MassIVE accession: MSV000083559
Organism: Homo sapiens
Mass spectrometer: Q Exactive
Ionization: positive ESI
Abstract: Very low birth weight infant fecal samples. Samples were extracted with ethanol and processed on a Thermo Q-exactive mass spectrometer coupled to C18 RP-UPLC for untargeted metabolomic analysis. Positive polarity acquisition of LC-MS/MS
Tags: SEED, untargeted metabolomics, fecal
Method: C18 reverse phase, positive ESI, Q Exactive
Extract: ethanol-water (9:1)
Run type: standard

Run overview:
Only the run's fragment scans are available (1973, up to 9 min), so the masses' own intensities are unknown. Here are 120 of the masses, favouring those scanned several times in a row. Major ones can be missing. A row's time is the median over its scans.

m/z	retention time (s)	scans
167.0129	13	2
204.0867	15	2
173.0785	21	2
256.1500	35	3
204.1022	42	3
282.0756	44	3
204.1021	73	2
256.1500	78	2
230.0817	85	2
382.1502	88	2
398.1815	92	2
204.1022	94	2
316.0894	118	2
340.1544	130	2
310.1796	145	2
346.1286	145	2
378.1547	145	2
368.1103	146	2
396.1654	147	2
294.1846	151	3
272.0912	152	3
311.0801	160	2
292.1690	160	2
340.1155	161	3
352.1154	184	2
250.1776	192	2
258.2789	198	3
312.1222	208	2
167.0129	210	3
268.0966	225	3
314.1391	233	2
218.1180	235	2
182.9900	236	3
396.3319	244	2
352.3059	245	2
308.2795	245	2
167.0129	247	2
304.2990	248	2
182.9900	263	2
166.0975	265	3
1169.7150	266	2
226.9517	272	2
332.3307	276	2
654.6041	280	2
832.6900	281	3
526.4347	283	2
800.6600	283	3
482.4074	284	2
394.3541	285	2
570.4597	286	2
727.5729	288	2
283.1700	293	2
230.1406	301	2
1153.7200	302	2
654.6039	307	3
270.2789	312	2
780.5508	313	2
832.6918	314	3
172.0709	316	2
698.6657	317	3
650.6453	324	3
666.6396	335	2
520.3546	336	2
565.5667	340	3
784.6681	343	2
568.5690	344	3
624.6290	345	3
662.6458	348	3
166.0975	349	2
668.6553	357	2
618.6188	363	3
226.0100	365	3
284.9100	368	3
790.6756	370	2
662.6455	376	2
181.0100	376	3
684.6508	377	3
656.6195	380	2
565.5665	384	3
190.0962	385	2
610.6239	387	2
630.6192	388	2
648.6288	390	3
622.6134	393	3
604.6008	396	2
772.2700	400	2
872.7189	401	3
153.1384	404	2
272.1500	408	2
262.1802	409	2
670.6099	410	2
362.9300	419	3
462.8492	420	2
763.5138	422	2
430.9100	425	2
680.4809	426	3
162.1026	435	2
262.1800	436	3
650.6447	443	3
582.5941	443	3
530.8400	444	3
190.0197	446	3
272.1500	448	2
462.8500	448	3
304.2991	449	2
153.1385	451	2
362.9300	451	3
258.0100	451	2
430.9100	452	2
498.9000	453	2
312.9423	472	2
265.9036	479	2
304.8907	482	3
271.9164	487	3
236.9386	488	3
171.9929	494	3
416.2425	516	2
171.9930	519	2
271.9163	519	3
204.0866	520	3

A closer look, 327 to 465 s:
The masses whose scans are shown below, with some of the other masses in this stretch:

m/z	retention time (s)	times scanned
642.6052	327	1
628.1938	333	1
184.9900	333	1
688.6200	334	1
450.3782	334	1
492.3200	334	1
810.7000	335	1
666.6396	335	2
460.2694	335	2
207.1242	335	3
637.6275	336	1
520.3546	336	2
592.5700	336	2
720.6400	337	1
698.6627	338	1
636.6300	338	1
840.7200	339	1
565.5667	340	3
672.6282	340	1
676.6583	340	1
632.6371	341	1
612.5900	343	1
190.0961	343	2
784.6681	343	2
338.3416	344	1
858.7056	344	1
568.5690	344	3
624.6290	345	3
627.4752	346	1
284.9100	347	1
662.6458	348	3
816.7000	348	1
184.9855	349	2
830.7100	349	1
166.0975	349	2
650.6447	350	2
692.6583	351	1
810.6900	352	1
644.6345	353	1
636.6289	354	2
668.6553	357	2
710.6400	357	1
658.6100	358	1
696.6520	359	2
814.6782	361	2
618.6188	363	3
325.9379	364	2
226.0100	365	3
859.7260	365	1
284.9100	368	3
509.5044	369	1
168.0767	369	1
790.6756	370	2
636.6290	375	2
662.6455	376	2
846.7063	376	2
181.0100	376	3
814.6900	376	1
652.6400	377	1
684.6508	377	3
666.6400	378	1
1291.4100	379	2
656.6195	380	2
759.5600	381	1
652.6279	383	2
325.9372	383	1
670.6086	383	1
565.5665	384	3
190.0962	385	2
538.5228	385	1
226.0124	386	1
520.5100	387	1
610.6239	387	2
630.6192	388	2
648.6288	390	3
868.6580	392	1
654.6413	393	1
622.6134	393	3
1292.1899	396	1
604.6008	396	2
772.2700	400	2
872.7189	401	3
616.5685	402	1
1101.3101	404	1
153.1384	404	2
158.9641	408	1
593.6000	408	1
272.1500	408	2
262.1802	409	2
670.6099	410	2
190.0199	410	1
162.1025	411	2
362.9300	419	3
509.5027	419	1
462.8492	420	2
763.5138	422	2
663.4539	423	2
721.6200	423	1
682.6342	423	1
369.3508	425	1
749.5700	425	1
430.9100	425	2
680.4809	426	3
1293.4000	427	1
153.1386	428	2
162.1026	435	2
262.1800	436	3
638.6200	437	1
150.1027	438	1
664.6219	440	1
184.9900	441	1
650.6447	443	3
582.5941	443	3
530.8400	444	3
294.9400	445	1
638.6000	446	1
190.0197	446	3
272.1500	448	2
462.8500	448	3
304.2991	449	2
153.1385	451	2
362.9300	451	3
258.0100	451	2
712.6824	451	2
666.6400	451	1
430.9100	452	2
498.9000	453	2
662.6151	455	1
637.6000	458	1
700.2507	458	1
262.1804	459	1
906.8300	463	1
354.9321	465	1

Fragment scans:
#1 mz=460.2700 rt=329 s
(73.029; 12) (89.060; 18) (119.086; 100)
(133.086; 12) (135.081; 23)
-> Tentative composition C26H38NO6+. This scan alone may not settle the call. Estimated probability 0.60.

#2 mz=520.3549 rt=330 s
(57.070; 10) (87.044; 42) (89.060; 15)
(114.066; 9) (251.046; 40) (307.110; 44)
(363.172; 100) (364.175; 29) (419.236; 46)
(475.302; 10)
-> [M+NH4]+ of C30H47O4P; best candidate, uncertain: bis(2,4-ditert-butylphenyl) ethyl phosphate, CCOP(=O)(Oc1ccc(C(C)(C)C)cc1C(C)(C)C)Oc1ccc(C(C)(C)C)cc1C(C)(C)C. Estimated probability 0.52.
Possible structures for C30H47O4P [M+NH4]+ (probability): 52% bis(2,4-ditert-butylphenyl) ethyl phosphate, CCOP(=O)(Oc1ccc(C(C)(C)C)cc1C(C)(C)C)Oc1ccc(C(C)(C)C)cc1C(C)(C)C; 48% none of these

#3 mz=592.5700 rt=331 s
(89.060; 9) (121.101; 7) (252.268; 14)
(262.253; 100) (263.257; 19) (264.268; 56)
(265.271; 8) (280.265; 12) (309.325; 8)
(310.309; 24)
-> Tentatively the lipid Cer 38:2;O2 (C38H73NO3, [M+H]+). Estimated probability 0.66.

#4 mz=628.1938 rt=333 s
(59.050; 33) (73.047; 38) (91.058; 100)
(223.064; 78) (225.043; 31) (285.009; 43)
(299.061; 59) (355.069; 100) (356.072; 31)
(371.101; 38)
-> Reads as siloxane background ion. Estimated probability 0.95.

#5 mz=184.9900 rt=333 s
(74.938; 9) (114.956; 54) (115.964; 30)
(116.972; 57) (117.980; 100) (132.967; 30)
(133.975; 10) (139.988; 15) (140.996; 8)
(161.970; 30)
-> Reads as inorganic or metal-containing ion. Estimated probability 0.80.

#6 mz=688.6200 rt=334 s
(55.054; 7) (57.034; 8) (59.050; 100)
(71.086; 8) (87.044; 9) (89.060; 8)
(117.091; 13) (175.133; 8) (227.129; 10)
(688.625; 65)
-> Probably Cer 42:1;O3, C42H83NO4, as [M+Na]+. Another ion of the same compound would help confirm this. Estimated probability 0.80.

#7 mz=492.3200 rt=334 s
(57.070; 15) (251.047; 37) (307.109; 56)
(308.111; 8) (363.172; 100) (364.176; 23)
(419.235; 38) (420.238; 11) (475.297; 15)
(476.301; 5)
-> [M+NH4]+ of C28H43O4P; best candidate, uncertain: bis(2,4-ditert-butylphenyl) hydrogen phosphate, CC(C)(C)c1ccc(OP(=O)(O)Oc2ccc(C(C)(C)C)cc2C(C)(C)C)c(C(C)(C)C)c1. Estimated probability 0.64. Likely class: Organic phosphoric acids and derivatives.
Possible structures for C28H43O4P [M+NH4]+ (probability): 64% bis(2,4-ditert-butylphenyl) hydrogen phosphate, CC(C)(C)c1ccc(OP(=O)(O)Oc2ccc(C(C)(C)C)cc2C(C)(C)C)c(C(C)(C)C)c1; 4% bis(2,6-ditert-butylphenyl) hydrogen phosphate, CC(C)(C)c1cccc(C(C)(C)C)c1OP(=O)(O)Oc1c(C(C)(C)C)cccc1C(C)(C)C; 3% bis(3,5-ditert-butylphenyl) hydrogen phosphate, CC(C)(C)c1cc(OP(=O)(O)Oc2cc(C(C)(C)C)cc(C(C)(C)C)c2)cc(C(C)(C)C)c1; 29% none of these

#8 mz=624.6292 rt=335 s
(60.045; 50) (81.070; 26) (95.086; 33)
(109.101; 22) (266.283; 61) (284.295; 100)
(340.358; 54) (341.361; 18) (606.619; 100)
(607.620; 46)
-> C40H81NO3, [M+H]+: Cer 40:0;O2 or an isomer (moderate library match). Compound class: ceramide.

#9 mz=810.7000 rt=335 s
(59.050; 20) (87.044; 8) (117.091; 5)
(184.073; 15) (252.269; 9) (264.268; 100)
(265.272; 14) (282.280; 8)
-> Low-mass fragments fit 117.091 C6H13O2+, 87.044 C4H7O2+, 59.050 C3H7O+.

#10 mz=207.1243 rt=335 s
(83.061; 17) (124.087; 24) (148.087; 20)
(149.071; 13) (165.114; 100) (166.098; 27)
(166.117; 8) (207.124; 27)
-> The ion is C10H15N4O+. Estimated probability 0.95.

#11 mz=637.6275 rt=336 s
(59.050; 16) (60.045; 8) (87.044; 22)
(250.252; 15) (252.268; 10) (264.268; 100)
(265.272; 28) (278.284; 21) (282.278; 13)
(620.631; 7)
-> Low-mass fragments fit 87.044 C4H7O2+, 60.045 C2H6NO+, 59.050 C3H7O+. Tentative formulas, best first: C40H81N2O3+ 0.64. The first would be C40H80N2O3 as [M+H]+.

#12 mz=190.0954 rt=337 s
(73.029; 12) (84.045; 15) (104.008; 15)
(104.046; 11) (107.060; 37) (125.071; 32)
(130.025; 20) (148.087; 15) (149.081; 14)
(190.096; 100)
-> Low-mass fragments fit 148.087 C8H10N3+, 107.060 C6H7N2+, 84.045 C4H6NO+. Possible markers: 84.045 (glutamate or glutamine fragment).

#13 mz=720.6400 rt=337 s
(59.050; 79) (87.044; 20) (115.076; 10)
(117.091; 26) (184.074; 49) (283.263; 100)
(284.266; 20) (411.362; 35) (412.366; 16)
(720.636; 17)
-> Low-mass fragments fit 87.044 C4H7O2+, 59.050 C3H7O+.

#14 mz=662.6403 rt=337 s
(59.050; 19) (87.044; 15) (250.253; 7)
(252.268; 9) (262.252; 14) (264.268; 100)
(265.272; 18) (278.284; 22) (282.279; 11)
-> Lipid Cer 43:2;O2 (C43H83NO3, [M+H]+); chains and positions are not fixed. Estimated probability 0.97.

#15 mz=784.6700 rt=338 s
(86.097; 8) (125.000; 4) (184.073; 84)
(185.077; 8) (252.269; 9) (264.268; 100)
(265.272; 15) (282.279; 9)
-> hexosylceramide; HexCer 18:1;O2/22:0; C46H89NO8; [M+H]+. Double-bond positions are not determined.

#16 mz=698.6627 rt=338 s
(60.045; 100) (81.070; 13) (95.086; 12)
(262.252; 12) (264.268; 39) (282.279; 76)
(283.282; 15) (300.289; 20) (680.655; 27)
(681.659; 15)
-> The ion is C43H88NO5+. Estimated probability 1.00. Likely class: Sphingolipids.

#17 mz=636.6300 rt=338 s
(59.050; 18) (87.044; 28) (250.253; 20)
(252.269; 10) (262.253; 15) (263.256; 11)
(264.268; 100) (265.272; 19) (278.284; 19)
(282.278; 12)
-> Level 3: Cer 18:1;O2/23:0 | C41H81NO3 | [M+H]+.

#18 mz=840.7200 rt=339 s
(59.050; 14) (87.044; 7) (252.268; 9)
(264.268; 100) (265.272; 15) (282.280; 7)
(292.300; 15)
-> Low-mass fragments fit 87.044 C4H7O2+, 59.050 C3H7O+.

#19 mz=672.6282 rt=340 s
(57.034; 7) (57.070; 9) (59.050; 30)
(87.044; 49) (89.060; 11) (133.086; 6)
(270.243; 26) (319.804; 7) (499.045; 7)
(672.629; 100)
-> Low-mass fragments fit 89.060 C4H9O2+, 87.044 C4H7O2+, 59.050 C3H7O+, 57.070 C4H9+, 57.034 C3H5O+. Possible markers: 89.060 (polyethylene glycol unit).

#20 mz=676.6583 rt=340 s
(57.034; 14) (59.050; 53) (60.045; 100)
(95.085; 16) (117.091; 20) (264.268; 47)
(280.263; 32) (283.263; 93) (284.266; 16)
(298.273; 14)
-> Lipid: Cer 18:1;O2/26:1 (C44H85NO3, [M+H]+). Double-bond positions are not determined.

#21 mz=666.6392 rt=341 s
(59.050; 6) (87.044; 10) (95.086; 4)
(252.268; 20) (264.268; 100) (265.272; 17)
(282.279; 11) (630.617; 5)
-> Comes out with scan 6, and the two masses fit one molecule, C42H83NO4, as [M+Na]+ there and [M+H]+ here. Probably Cer 42:1;O3, C42H83NO4, as [M+H]+. Estimated probability 0.87.

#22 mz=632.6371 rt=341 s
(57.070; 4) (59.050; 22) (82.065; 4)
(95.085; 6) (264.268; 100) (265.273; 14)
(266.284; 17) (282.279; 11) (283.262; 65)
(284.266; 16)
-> Cer 18:1;O2/24:0, C42H83NO3, [M+H-H2O]+; ceramide by its class-specific fragments.

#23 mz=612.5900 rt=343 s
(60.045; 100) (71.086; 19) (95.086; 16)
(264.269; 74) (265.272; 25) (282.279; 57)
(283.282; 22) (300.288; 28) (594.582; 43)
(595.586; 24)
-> Losses from the precursor: H2O to 594.582. Tentatively the lipid Cer 38:0;O3 (C38H77NO4, [M+H]+). Estimated probability 0.66.

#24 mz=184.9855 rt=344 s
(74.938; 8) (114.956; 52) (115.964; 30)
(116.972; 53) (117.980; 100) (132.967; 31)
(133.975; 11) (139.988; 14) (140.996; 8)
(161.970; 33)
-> Reads as inorganic or metal-containing ion. Estimated probability 0.80.

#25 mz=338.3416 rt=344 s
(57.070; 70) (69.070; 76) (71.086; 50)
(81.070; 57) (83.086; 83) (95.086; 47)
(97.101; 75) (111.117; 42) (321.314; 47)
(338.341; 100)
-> Losses from the precursor: NH3 to 321.314. C22H44NO+; most likely C22H43NO as [M+H]+. No structure assigned. Estimated probability 0.93. Likely class: Fatty Acyls.

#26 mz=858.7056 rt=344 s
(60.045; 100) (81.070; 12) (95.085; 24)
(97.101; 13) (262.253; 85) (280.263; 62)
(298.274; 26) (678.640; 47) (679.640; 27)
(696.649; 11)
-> Losses from the precursor: C6H12O6 to 678.640. Tentative composition C49H96NO10+. Estimated probability 0.51.

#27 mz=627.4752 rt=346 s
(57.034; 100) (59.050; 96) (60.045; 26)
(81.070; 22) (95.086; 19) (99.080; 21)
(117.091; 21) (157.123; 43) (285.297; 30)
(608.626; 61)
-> Low-mass fragments fit 157.123 C9H17O2+, 81.070 C6H9+, 60.045 C2H6NO+, 59.050 C3H7O+, 57.034 C3H5O+.

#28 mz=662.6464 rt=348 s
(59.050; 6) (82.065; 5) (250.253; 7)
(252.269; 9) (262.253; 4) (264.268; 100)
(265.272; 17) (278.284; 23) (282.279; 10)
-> ceramide; Cer 18:1;O2/25:1; C43H83NO3; [M+H]+.

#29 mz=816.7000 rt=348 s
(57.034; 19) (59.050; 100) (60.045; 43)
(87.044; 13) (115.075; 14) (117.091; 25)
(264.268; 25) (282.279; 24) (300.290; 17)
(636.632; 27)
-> Low-mass fragments fit 87.044 C4H7O2+, 60.045 C2H6NO+, 59.050 C3H7O+, 57.034 C3H5O+.

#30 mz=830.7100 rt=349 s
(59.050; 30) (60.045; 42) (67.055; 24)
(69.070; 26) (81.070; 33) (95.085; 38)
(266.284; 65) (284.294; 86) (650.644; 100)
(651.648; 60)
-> Losses from the precursor: C6H12O6 to 650.644. Tentatively the lipid HexCer 42:0;O3 (C48H95NO9, [M+H]+). Estimated probability 0.53.

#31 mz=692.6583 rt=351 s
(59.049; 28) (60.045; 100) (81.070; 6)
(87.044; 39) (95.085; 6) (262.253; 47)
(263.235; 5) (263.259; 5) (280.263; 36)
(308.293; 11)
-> Low-mass fragments fit 95.085 C7H11+, 87.044 C4H7O2+, 81.070 C6H9+, 60.045 C2H6NO+, 59.049 C3H7O+. Tentative formulas, best first: C44H86NO4+ 0.34.

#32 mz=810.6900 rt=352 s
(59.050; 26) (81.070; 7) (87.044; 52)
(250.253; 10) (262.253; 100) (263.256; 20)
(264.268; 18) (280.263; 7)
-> Low-mass fragments fit 87.044 C4H7O2+, 81.070 C6H9+, 59.050 C3H7O+.

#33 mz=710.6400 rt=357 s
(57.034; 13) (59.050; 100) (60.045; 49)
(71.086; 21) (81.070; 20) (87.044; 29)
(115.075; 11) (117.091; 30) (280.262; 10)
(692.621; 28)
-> Low-mass fragments fit 87.044 C4H7O2+, 81.070 C6H9+, 71.086 C5H11+, 60.045 C2H6NO+, 59.050 C3H7O+. Tentative formulas, best first: C47H84NO3+ 0.15.

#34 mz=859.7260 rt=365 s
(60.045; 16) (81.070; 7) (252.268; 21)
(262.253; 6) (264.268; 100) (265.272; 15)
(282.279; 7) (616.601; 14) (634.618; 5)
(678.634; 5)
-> Low-mass fragments fit 81.070 C6H9+, 60.045 C2H6NO+.

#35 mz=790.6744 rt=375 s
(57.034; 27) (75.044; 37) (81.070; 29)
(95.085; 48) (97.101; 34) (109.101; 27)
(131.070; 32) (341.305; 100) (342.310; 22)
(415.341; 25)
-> Tentative composition C45H92NO9+. Estimated probability 0.63.
Possible structures for C45H88O9 [M+NH4]+ (probability): 11% CCCCCCCCCCCCCCCCCC(=O)OCC(O)COCC(O)COCC(O)COC(=O)CCCCCCCCCCCCCCCCC; 89% none of these

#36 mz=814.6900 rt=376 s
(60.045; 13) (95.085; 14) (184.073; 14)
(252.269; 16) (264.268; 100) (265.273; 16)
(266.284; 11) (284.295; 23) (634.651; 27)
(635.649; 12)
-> Tentative composition C49H93NNaO6+. Another ion of the same compound would help confirm this. Estimated probability 0.57.

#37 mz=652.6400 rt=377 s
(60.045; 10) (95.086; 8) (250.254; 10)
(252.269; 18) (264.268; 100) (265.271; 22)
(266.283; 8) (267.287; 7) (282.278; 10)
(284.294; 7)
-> Low-mass fragments fit 95.086 C7H11+, 60.045 C2H6NO+. Tentative formulas, best first: C45H82NO+ 0.39.

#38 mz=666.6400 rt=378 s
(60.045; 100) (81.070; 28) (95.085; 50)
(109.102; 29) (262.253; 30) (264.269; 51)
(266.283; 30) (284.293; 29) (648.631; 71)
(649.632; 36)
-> The ion is C42H84NO4+. Estimated probability 0.99.

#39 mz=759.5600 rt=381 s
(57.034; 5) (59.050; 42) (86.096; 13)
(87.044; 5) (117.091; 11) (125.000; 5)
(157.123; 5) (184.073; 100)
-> Low-mass fragments fit 157.123 C9H17O2+, 86.096 C5H12N+, 59.050 C3H7O+, 57.034 C3H5O+.

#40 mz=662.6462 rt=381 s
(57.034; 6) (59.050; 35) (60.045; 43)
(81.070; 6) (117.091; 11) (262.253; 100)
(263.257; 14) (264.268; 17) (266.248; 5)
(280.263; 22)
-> Tentatively the lipid Cer 43:2;O2 (C43H83NO3, [M+H]+). Estimated probability 0.52.

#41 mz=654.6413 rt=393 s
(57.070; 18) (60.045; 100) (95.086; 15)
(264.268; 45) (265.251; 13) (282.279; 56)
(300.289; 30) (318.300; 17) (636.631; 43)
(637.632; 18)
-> Losses from the precursor: H2O to 636.631. Tentatively the lipid Cer 41:0;O3 (C41H83NO4, [M+H]+). Estimated probability 0.57.

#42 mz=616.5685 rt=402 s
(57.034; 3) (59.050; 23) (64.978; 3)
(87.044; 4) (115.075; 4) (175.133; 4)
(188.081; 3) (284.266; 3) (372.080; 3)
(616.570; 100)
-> Low-mass fragments fit 87.044 C4H7O2+, 59.050 C3H7O+, 57.034 C3H5O+. Tentative formulas, best first: C40H74NO3+ 0.30.

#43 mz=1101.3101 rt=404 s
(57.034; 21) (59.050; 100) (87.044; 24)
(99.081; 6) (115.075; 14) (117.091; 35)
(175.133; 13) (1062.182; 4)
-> Low-mass fragments fit 99.081 C6H11O+, 87.044 C4H7O2+, 59.050 C3H7O+, 57.034 C3H5O+.

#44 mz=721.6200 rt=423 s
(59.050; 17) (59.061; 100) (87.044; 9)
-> Low-mass fragments fit 87.044 C4H7O2+, 59.061 C2H7N2+, 59.050 C3H7O+. Tentative formulas, best first: C40H86N2O6P+ 0.12.

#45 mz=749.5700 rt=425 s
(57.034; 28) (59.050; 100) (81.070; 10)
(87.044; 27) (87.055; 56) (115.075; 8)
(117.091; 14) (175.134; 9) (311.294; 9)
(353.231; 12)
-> Low-mass fragments fit 87.055 C3H7N2O+, 87.044 C4H7O2+, 81.070 C6H9+, 59.050 C3H7O+, 57.034 C3H5O+. Tentative formulas, best first: C43H77N2O8+ 0.08.

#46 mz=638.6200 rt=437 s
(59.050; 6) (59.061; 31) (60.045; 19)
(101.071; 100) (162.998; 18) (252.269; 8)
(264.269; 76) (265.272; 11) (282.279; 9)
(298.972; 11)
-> Low-mass fragments fit 101.071 C4H9N2O+, 60.045 C2H6NO+, 59.061 C2H7N2+, 59.050 C3H7O+.

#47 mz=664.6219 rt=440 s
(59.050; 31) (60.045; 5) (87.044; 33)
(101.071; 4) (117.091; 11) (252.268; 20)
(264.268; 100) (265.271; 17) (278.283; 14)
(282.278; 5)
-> C42H82NO4+; most likely C42H81NO4 as [M+H]+. No structure assigned. Estimated probability 0.94.

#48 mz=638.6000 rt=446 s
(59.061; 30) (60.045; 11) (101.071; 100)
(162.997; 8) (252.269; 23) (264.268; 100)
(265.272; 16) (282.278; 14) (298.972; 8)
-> Low-mass fragments fit 101.071 C4H9N2O+, 60.045 C2H6NO+, 59.061 C2H7N2+.

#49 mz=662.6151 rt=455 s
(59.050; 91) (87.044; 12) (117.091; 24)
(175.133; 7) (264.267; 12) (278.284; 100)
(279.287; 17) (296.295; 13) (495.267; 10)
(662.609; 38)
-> Low-mass fragments fit 87.044 C4H7O2+, 59.050 C3H7O+.

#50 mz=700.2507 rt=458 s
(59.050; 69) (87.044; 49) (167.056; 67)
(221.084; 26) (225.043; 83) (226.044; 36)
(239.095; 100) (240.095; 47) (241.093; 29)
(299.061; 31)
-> Low-mass fragments fit 87.044 C4H7O2+, 59.050 C3H7O+.

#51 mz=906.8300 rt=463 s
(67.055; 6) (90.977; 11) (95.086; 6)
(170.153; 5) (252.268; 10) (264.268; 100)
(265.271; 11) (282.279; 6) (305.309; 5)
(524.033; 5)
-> Low-mass fragments fit 95.086 C7H11+, 67.055 C5H7+.

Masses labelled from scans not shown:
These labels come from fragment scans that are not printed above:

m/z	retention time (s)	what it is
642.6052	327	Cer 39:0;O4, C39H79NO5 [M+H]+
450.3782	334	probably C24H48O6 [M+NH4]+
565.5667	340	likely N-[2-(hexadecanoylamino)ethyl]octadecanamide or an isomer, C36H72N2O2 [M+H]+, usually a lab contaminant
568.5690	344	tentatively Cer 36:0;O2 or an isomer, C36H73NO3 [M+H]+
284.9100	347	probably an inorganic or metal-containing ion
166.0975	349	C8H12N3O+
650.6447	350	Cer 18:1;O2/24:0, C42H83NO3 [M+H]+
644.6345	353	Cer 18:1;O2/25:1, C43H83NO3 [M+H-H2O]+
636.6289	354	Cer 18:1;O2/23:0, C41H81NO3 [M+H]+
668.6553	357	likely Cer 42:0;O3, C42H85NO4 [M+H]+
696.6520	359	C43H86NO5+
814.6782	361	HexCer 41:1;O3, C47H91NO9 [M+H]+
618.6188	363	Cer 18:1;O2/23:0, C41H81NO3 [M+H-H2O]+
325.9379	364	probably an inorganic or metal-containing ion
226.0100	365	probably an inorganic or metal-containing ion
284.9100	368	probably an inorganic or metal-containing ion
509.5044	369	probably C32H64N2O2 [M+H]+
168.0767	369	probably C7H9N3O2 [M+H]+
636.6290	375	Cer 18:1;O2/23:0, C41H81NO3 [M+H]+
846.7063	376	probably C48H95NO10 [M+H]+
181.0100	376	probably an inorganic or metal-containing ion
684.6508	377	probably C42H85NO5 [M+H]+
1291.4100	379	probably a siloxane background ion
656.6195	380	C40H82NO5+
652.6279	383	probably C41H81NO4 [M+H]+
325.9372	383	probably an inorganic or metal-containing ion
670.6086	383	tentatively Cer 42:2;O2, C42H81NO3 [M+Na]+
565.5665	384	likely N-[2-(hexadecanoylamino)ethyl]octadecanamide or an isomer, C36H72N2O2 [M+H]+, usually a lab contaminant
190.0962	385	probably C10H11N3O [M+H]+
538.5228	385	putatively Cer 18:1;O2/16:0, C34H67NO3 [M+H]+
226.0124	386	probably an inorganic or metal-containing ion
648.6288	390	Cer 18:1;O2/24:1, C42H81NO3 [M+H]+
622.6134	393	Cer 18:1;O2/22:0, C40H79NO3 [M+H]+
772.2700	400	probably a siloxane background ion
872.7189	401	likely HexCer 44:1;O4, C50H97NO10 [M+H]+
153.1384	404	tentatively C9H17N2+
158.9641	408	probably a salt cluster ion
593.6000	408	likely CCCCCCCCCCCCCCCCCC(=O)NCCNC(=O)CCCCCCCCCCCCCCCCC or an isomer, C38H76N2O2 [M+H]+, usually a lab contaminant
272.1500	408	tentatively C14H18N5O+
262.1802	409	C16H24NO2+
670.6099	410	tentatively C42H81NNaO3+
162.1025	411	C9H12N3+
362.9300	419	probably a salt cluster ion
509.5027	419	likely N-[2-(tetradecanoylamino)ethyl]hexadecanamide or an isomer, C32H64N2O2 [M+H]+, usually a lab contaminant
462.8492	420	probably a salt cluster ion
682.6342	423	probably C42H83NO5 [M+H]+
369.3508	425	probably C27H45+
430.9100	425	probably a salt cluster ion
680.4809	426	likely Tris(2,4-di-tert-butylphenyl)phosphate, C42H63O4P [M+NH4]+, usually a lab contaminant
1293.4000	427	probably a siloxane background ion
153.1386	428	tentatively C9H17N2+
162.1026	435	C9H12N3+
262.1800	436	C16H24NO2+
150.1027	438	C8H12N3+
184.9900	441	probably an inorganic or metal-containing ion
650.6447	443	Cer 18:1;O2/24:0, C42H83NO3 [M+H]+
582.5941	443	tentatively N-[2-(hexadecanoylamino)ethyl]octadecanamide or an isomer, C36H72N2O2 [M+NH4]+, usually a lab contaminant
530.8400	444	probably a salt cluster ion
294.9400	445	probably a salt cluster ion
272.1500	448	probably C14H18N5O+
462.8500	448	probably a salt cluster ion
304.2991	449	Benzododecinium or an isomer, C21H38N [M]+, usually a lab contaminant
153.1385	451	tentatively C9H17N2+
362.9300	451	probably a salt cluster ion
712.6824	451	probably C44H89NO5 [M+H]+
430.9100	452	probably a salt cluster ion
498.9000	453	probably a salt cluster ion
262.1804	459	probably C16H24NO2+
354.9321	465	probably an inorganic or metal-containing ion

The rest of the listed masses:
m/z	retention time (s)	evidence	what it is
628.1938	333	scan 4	probably a siloxane background ion
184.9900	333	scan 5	probably an inorganic or metal-containing ion
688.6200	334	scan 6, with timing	probably [M+Na]+ of the molecule that gives 666.6396 (likely Cer 42:1;O3)
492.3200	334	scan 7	tentatively bis(2,4-ditert-butylphenyl) hydrogen phosphate, C28H43O4P [M+NH4]+, usually a lab contaminant
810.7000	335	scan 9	unlabelled
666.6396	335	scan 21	likely Cer 42:1;O3, C42H83NO4 [M+H]+
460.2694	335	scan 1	tentatively C26H38NO6+
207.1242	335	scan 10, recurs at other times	C10H15N4O+ (perhaps background, or a peak's tail)
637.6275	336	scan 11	unlabelled
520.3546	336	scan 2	tentatively bis(2,4-ditert-butylphenyl) ethyl phosphate, C30H47O4P [M+NH4]+, usually a lab contaminant
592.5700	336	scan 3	tentatively Cer 38:2;O2, C38H73NO3 [M+H]+
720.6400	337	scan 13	unlabelled
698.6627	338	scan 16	C43H88NO5+
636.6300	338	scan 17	Cer 18:1;O2/23:0, C41H81NO3 [M+H]+
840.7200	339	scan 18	unlabelled
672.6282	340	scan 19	unlabelled
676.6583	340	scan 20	Cer 18:1;O2/26:1, C44H85NO3 [M+H]+
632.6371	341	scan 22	Cer 18:1;O2/24:0, C42H83NO3 [M+H-H2O]+
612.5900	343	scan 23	tentatively Cer 38:0;O3, C38H77NO4 [M+H]+
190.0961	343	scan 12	unlabelled
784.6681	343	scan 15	HexCer 18:1;O2/22:0, C46H89NO8 [M+H]+
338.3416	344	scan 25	probably C22H43NO [M+H]+
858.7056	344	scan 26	tentatively C49H96NO10+
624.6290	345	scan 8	tentatively Cer 40:0;O2 or an isomer, C40H81NO3 [M+H]+
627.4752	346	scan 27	unlabelled
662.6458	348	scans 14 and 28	Cer 43:2;O2, C43H83NO3 [M+H]+
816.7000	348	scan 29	unlabelled
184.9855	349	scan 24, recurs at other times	probably an inorganic or metal-containing ion (perhaps background, or a peak's tail)
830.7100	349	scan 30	tentatively HexCer 42:0;O3, C48H95NO9 [M+H]+
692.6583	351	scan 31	unlabelled
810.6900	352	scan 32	unlabelled
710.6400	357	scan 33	unlabelled
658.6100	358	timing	probably [M+Na]+ of the molecule that gives 636.6289 (Cer 18:1;O2/23:0)
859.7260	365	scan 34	unlabelled
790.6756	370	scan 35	tentatively C45H92NO9+
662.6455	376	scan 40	tentatively Cer 43:2;O2, C43H83NO3 [M+H]+
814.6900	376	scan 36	tentatively C49H93NNaO6+
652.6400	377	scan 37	unlabelled
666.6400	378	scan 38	C42H84NO4+
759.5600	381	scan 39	unlabelled
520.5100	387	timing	probably [M+H-H2O]+ of the molecule that gives 538.5228 (putatively Cer 18:1;O2/16:0)
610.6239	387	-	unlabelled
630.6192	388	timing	probably [M+H-H2O]+ of the molecule that gives 648.6288 (Cer 18:1;O2/24:1)
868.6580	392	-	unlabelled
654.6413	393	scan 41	tentatively Cer 41:0;O3, C41H83NO4 [M+H]+
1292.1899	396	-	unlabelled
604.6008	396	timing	probably [M+H-H2O]+ of the molecule that gives 622.6134 (Cer 18:1;O2/22:0)
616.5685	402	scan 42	unlabelled
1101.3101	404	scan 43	unlabelled
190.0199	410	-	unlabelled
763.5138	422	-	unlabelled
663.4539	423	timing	probably [M+H]+ of the molecule that gives 680.4809 (likely Tris(2,4-di-tert-butylphenyl)phosphate), usually a lab contaminant
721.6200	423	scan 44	unlabelled
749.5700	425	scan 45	unlabelled
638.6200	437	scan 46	unlabelled
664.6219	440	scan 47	probably C42H81NO4 [M+H]+
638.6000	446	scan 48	unlabelled
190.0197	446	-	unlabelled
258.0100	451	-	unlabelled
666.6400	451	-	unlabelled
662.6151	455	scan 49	unlabelled
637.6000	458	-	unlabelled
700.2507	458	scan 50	unlabelled
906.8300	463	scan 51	unlabelled

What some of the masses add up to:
- At 335 s, 2 masses probably come from one molecule, likely Cer 42:1;O3 (C42H83NO4): 666.6396 [M+H]+ and 688.6200 [M+Na]+.
- At 354 s, 2 masses probably come from one molecule, Cer 18:1;O2/23:0 (C41H81NO3): 636.6289 [M+H]+ and 658.6100 [M+Na]+.
- At 385 s, 2 masses probably come from one molecule, putatively Cer 18:1;O2/16:0 (C34H67NO3): 538.5228 [M+H]+ and 520.5100 [M+H-H2O]+.
- At 390 s, 2 masses probably come from one molecule, Cer 18:1;O2/24:1 (C42H81NO3): 648.6288 [M+H]+ and 630.6192 [M+H-H2O]+.
- At 393 s, 2 masses probably come from one molecule, Cer 18:1;O2/22:0 (C40H79NO3): 622.6134 [M+H]+ and 604.6008 [M+H-H2O]+.
- At 426 s, 2 masses probably come from one molecule, likely Tris(2,4-di-tert-butylphenyl)phosphate (C42H63O4P), usually a lab contaminant: 680.4809 [M+NH4]+ and 663.4539 [M+H]+.